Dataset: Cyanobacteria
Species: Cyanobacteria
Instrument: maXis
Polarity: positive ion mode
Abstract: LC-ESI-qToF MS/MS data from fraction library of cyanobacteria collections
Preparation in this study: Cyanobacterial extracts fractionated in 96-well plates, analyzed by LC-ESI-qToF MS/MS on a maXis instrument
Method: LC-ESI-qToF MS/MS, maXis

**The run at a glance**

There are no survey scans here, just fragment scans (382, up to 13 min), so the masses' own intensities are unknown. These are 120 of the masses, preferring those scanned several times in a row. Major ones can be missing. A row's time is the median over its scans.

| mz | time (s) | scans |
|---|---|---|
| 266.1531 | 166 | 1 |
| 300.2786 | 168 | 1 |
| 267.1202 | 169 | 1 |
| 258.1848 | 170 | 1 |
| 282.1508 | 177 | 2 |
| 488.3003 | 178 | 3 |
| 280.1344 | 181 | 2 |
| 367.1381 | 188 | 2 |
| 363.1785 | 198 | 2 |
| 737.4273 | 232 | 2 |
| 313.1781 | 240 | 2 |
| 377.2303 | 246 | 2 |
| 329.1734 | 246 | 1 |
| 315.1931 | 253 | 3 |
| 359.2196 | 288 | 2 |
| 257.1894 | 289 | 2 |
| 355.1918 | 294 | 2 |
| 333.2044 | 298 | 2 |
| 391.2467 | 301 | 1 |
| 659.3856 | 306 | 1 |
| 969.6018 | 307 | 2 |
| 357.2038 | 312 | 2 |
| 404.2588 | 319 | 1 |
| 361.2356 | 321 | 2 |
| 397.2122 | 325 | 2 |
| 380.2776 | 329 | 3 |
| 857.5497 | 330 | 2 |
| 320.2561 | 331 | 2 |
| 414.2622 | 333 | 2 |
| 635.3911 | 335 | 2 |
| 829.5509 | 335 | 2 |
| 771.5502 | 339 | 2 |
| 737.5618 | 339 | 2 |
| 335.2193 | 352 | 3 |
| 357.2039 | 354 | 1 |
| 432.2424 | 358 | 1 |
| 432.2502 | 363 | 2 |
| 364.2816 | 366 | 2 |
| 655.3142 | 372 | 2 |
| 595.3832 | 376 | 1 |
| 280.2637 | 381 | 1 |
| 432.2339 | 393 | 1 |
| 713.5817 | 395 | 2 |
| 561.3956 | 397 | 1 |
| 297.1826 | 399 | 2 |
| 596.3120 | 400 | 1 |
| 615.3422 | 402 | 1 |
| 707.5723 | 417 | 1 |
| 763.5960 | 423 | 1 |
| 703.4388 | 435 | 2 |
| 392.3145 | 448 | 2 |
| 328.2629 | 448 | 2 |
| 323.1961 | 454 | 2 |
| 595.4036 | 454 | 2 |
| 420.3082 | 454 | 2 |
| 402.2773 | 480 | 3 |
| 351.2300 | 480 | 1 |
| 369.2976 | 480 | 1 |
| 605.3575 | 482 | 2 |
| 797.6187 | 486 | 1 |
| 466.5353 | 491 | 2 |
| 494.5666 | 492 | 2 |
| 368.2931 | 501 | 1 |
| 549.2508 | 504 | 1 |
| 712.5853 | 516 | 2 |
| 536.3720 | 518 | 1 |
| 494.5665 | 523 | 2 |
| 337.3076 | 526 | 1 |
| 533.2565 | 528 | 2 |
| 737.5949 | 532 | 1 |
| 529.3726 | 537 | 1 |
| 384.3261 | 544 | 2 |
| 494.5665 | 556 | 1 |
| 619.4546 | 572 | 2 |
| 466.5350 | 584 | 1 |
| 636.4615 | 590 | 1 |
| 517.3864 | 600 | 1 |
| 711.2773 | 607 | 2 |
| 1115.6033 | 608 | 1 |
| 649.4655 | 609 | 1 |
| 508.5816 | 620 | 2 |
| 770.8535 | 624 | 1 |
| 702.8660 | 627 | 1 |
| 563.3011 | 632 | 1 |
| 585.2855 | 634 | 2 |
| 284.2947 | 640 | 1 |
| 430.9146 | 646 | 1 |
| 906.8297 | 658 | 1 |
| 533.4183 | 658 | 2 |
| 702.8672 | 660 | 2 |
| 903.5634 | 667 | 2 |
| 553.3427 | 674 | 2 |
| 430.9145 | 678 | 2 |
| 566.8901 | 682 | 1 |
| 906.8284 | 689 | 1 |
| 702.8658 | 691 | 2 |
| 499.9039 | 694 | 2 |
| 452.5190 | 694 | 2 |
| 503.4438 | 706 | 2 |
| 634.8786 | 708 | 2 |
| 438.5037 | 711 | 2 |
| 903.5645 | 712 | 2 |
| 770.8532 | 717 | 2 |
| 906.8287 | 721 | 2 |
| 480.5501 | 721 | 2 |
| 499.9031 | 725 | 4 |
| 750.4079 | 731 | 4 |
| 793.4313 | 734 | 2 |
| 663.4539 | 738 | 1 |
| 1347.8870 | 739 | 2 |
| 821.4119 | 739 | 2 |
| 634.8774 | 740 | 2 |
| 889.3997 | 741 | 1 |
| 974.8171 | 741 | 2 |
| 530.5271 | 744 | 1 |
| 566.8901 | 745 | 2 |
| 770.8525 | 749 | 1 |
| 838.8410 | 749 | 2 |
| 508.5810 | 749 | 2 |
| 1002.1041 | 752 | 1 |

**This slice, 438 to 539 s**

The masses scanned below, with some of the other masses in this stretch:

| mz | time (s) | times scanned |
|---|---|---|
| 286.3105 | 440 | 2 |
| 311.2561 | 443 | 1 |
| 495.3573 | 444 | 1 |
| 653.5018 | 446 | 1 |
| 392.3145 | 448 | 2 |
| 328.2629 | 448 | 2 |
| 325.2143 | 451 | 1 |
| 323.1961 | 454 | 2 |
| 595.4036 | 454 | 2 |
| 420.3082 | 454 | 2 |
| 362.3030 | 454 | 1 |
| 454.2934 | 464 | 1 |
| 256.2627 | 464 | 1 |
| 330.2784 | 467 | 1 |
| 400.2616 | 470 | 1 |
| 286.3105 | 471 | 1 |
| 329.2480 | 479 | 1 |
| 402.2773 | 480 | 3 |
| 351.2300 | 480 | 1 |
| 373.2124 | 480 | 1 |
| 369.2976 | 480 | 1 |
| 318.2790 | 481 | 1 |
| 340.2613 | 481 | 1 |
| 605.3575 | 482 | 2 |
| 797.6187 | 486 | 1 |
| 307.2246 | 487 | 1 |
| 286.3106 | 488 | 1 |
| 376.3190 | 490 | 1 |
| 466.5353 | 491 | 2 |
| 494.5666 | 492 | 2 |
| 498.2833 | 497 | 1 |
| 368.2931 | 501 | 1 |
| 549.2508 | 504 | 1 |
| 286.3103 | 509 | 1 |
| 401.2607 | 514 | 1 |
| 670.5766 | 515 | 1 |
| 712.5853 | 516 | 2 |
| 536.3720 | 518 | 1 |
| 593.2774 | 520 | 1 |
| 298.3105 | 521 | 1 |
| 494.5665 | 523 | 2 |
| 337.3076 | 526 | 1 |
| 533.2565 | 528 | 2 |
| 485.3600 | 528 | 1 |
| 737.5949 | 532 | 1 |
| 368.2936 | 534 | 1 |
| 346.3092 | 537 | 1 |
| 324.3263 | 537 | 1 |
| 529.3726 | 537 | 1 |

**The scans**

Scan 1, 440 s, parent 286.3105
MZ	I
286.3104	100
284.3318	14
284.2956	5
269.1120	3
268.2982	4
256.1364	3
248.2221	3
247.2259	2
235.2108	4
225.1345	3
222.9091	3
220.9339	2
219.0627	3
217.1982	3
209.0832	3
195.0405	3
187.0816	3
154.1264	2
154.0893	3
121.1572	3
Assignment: Best ion formula, uncertain: C18H40NO+. A better scan would help confirm this.

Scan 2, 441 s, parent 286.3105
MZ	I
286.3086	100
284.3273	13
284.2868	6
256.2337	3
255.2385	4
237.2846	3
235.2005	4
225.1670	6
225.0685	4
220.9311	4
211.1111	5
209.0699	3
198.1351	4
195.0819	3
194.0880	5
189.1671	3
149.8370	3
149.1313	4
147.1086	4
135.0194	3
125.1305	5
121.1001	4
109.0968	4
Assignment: Best ion formula, uncertain: C18H40NO+. A better scan would help confirm this.

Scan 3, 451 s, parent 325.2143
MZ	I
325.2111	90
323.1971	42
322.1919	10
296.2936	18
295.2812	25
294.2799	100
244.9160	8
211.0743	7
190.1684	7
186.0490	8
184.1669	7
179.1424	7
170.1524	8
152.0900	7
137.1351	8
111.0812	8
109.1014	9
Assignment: Composition C20H30NaO2+; not identified further. Another ion of the same compound would help confirm this. Much of the strong signal is not assigned to this ion.

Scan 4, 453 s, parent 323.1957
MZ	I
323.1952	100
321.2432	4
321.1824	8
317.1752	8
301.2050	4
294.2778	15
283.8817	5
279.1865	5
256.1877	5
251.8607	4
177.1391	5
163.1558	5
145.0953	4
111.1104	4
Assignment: Best ion formula, uncertain: C20H28NaO2+. Another ion of the same compound would help confirm this.

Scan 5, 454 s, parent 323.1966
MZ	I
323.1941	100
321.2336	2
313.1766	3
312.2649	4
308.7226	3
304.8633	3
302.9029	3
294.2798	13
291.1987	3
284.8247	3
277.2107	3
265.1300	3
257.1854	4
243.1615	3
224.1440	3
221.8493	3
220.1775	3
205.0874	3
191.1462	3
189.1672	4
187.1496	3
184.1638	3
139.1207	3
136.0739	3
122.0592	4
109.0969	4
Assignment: Best ion formula, uncertain: C20H28NaO2+. Another ion of the same compound would help confirm this.

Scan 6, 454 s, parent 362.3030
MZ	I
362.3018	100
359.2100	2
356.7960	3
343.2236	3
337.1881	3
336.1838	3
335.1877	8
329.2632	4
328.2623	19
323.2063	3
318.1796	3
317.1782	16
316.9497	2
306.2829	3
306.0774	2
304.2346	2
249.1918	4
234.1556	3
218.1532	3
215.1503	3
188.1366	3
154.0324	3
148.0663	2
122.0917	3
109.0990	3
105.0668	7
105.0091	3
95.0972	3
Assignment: Best ion formula, uncertain: C23H40NO2+. A better scan would help confirm this.

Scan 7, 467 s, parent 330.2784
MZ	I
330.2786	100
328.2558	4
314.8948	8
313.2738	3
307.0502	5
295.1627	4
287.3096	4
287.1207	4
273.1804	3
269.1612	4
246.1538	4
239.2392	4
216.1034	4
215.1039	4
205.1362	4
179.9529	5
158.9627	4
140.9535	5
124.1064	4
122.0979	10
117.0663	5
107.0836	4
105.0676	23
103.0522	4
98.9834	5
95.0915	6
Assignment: C22H36NO+; most likely C22H35NO as [M+H]+. No structure assigned.

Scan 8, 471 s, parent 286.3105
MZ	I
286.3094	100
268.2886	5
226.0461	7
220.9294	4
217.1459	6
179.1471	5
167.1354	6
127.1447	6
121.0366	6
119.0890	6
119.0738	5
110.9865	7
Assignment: Best ion formula, uncertain: C18H40NO+. A better scan would help confirm this.

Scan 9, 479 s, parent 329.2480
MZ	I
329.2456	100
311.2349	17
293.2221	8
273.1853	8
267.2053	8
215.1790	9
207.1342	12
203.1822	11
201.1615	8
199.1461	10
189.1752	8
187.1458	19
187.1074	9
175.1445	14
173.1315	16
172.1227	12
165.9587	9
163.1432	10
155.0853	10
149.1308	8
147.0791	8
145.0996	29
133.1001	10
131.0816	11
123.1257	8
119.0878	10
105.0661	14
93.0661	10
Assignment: Composition C22H33O2+; not identified further.

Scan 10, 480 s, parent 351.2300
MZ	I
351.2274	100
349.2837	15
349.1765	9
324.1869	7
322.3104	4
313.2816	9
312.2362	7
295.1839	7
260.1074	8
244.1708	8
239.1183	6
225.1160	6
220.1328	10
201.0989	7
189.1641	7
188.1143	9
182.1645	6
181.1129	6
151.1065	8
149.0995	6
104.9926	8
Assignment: Composition C22H32NaO2+; not identified further. Another ion of the same compound would help confirm this.

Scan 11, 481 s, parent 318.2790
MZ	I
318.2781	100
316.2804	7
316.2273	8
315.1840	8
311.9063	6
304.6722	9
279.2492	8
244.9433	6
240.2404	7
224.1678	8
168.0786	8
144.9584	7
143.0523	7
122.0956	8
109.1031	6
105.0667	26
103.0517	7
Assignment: Best ion formula, uncertain: C21H36NO+.

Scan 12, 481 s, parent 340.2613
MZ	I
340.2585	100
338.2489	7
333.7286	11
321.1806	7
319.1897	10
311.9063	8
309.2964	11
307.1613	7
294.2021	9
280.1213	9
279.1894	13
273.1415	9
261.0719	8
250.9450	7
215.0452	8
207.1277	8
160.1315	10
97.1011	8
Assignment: Best ion formula, uncertain: C21H35NNaO+. Another ion of the same compound would help confirm this.

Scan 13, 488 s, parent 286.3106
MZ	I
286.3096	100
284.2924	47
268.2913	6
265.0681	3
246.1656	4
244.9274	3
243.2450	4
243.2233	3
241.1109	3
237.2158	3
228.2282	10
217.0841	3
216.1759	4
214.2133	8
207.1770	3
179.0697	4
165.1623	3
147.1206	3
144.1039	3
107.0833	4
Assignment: Best ion formula, uncertain: C18H40NO+. A better scan would help confirm this.

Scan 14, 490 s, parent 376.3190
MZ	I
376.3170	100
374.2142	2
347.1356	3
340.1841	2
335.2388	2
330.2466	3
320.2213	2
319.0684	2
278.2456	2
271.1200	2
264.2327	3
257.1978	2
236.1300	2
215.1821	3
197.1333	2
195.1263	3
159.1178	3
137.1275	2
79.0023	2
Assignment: Best ion formula, uncertain: C24H42NO2+. A better scan would help confirm this.

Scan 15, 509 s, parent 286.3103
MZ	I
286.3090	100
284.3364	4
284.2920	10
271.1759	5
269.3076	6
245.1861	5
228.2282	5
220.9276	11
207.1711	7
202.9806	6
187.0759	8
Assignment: Best ion formula, uncertain: C18H40NO+. A better scan would help confirm this.

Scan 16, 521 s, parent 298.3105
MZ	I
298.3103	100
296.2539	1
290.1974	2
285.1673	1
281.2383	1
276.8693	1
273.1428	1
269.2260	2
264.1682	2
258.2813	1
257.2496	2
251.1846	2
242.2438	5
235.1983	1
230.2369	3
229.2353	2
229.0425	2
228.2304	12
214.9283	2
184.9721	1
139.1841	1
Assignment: Best ion formula, uncertain: C19H40NO+.

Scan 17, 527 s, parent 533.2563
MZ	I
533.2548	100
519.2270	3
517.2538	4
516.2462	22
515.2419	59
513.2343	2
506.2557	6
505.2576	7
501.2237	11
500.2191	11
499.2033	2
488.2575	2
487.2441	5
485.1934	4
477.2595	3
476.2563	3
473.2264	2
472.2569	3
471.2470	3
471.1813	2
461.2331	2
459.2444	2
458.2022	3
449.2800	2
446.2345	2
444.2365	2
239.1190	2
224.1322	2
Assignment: Best ion formula, uncertain: C33H33N4O3+.
Peak formulas, by exact mass:
  533.2548 C33H33N4O3+ precursor
  515.2419 C33H31N4O2+ loss of H2O
  505.2576 C32H33N4O2+ loss of CO
  501.2237 C32H29N4O2+ loss of CH4O
  487.2441 C32H31N4O+ loss of CH2O2
  485.1934 C31H25N4O2+
  477.2595 C31H33N4O+ loss of C2O2
  473.2264 C32H29N2O2+ loss of CH4N2O
  444.2365 C32H30NO+ loss of CH3N3O2

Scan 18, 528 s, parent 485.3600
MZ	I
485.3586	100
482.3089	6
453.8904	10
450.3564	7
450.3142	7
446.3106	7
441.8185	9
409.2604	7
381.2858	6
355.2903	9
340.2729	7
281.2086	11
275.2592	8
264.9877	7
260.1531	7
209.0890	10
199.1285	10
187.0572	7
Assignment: Best ion formula, uncertain: C29H50NaO4+. Another ion of the same compound would help confirm this.

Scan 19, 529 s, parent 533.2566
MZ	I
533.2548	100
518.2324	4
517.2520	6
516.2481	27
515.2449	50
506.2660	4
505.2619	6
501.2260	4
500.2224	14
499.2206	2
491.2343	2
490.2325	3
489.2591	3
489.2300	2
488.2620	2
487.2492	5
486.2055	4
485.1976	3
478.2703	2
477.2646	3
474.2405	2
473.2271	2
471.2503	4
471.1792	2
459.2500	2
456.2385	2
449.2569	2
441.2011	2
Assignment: Best ion formula, uncertain: C33H33N4O3+.
Peak formulas, by exact mass:
  533.2548 C33H33N4O3+ precursor
  515.2449 C33H31N4O2+ loss of H2O
  505.2619 C32H33N4O2+ loss of CO
  489.2591 C32H33N4O+ loss of CO2
  487.2492 C32H31N4O+ loss of CH2O2
  485.1976 C31H25N4O2+
  477.2646 C31H33N4O+ loss of C2O2
  471.2503 C32H31N4+ loss of CH2O3
  456.2385 C32H30N3+ loss of CH3NO3

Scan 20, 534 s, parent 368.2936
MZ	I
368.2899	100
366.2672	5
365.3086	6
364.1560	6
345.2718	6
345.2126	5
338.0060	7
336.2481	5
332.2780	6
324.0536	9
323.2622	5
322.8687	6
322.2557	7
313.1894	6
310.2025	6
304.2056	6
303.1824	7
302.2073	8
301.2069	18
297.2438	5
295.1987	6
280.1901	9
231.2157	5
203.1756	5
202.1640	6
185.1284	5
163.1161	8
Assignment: Best ion formula, uncertain: C23H39NNaO+. Another ion of the same compound would help confirm this.

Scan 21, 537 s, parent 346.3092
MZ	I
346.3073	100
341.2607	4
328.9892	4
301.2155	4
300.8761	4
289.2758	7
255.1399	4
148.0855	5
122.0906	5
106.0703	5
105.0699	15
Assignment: Best ion formula, uncertain: C23H40NO+. A better scan would help confirm this.

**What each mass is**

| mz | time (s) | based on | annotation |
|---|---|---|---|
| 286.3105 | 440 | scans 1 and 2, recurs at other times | tentatively C18H40NO+ (perhaps background, or a peak's tail) |
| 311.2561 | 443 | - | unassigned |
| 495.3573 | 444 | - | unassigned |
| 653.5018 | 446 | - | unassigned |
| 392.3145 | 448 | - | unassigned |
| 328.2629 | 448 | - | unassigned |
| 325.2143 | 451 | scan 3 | probably C20H30NaO2+ (the spectrum may be mixed) |
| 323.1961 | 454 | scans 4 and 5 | tentatively C20H28NaO2+ |
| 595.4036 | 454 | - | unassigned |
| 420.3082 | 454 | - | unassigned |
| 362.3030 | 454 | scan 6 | tentatively C23H40NO2+ |
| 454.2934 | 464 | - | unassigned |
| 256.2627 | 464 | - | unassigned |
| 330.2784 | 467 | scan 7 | probably C22H35NO [M+H]+ |
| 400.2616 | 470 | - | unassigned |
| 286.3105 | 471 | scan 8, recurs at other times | tentatively C18H40NO+ (perhaps background, or a peak's tail) |
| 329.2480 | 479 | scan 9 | probably C22H33O2+ |
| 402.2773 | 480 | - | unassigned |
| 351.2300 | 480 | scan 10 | probably C22H32NaO2+ |
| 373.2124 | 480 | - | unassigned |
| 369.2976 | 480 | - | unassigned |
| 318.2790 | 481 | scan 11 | tentatively C21H36NO+ |
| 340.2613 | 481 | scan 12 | tentatively C21H35NNaO+ |
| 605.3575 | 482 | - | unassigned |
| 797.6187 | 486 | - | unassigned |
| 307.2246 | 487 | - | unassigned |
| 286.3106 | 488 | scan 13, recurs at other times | tentatively C18H40NO+ (perhaps background, or a peak's tail) |
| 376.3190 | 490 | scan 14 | tentatively C24H42NO2+ |
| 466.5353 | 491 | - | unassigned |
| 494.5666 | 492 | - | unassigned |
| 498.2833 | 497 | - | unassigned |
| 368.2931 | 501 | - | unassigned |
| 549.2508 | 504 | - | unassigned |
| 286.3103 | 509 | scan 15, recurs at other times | tentatively C18H40NO+ (perhaps background, or a peak's tail) |
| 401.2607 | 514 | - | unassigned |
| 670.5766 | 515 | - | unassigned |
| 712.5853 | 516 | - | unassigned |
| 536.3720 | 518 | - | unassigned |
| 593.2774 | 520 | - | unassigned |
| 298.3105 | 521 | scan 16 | tentatively C19H40NO+ |
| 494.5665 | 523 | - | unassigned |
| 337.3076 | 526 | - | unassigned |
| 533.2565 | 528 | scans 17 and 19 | tentatively C33H33N4O3+ |
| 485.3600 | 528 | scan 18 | tentatively C29H50NaO4+ |
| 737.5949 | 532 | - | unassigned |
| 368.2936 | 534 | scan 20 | tentatively C23H39NNaO+ |
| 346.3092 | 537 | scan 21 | tentatively C23H40NO+ |
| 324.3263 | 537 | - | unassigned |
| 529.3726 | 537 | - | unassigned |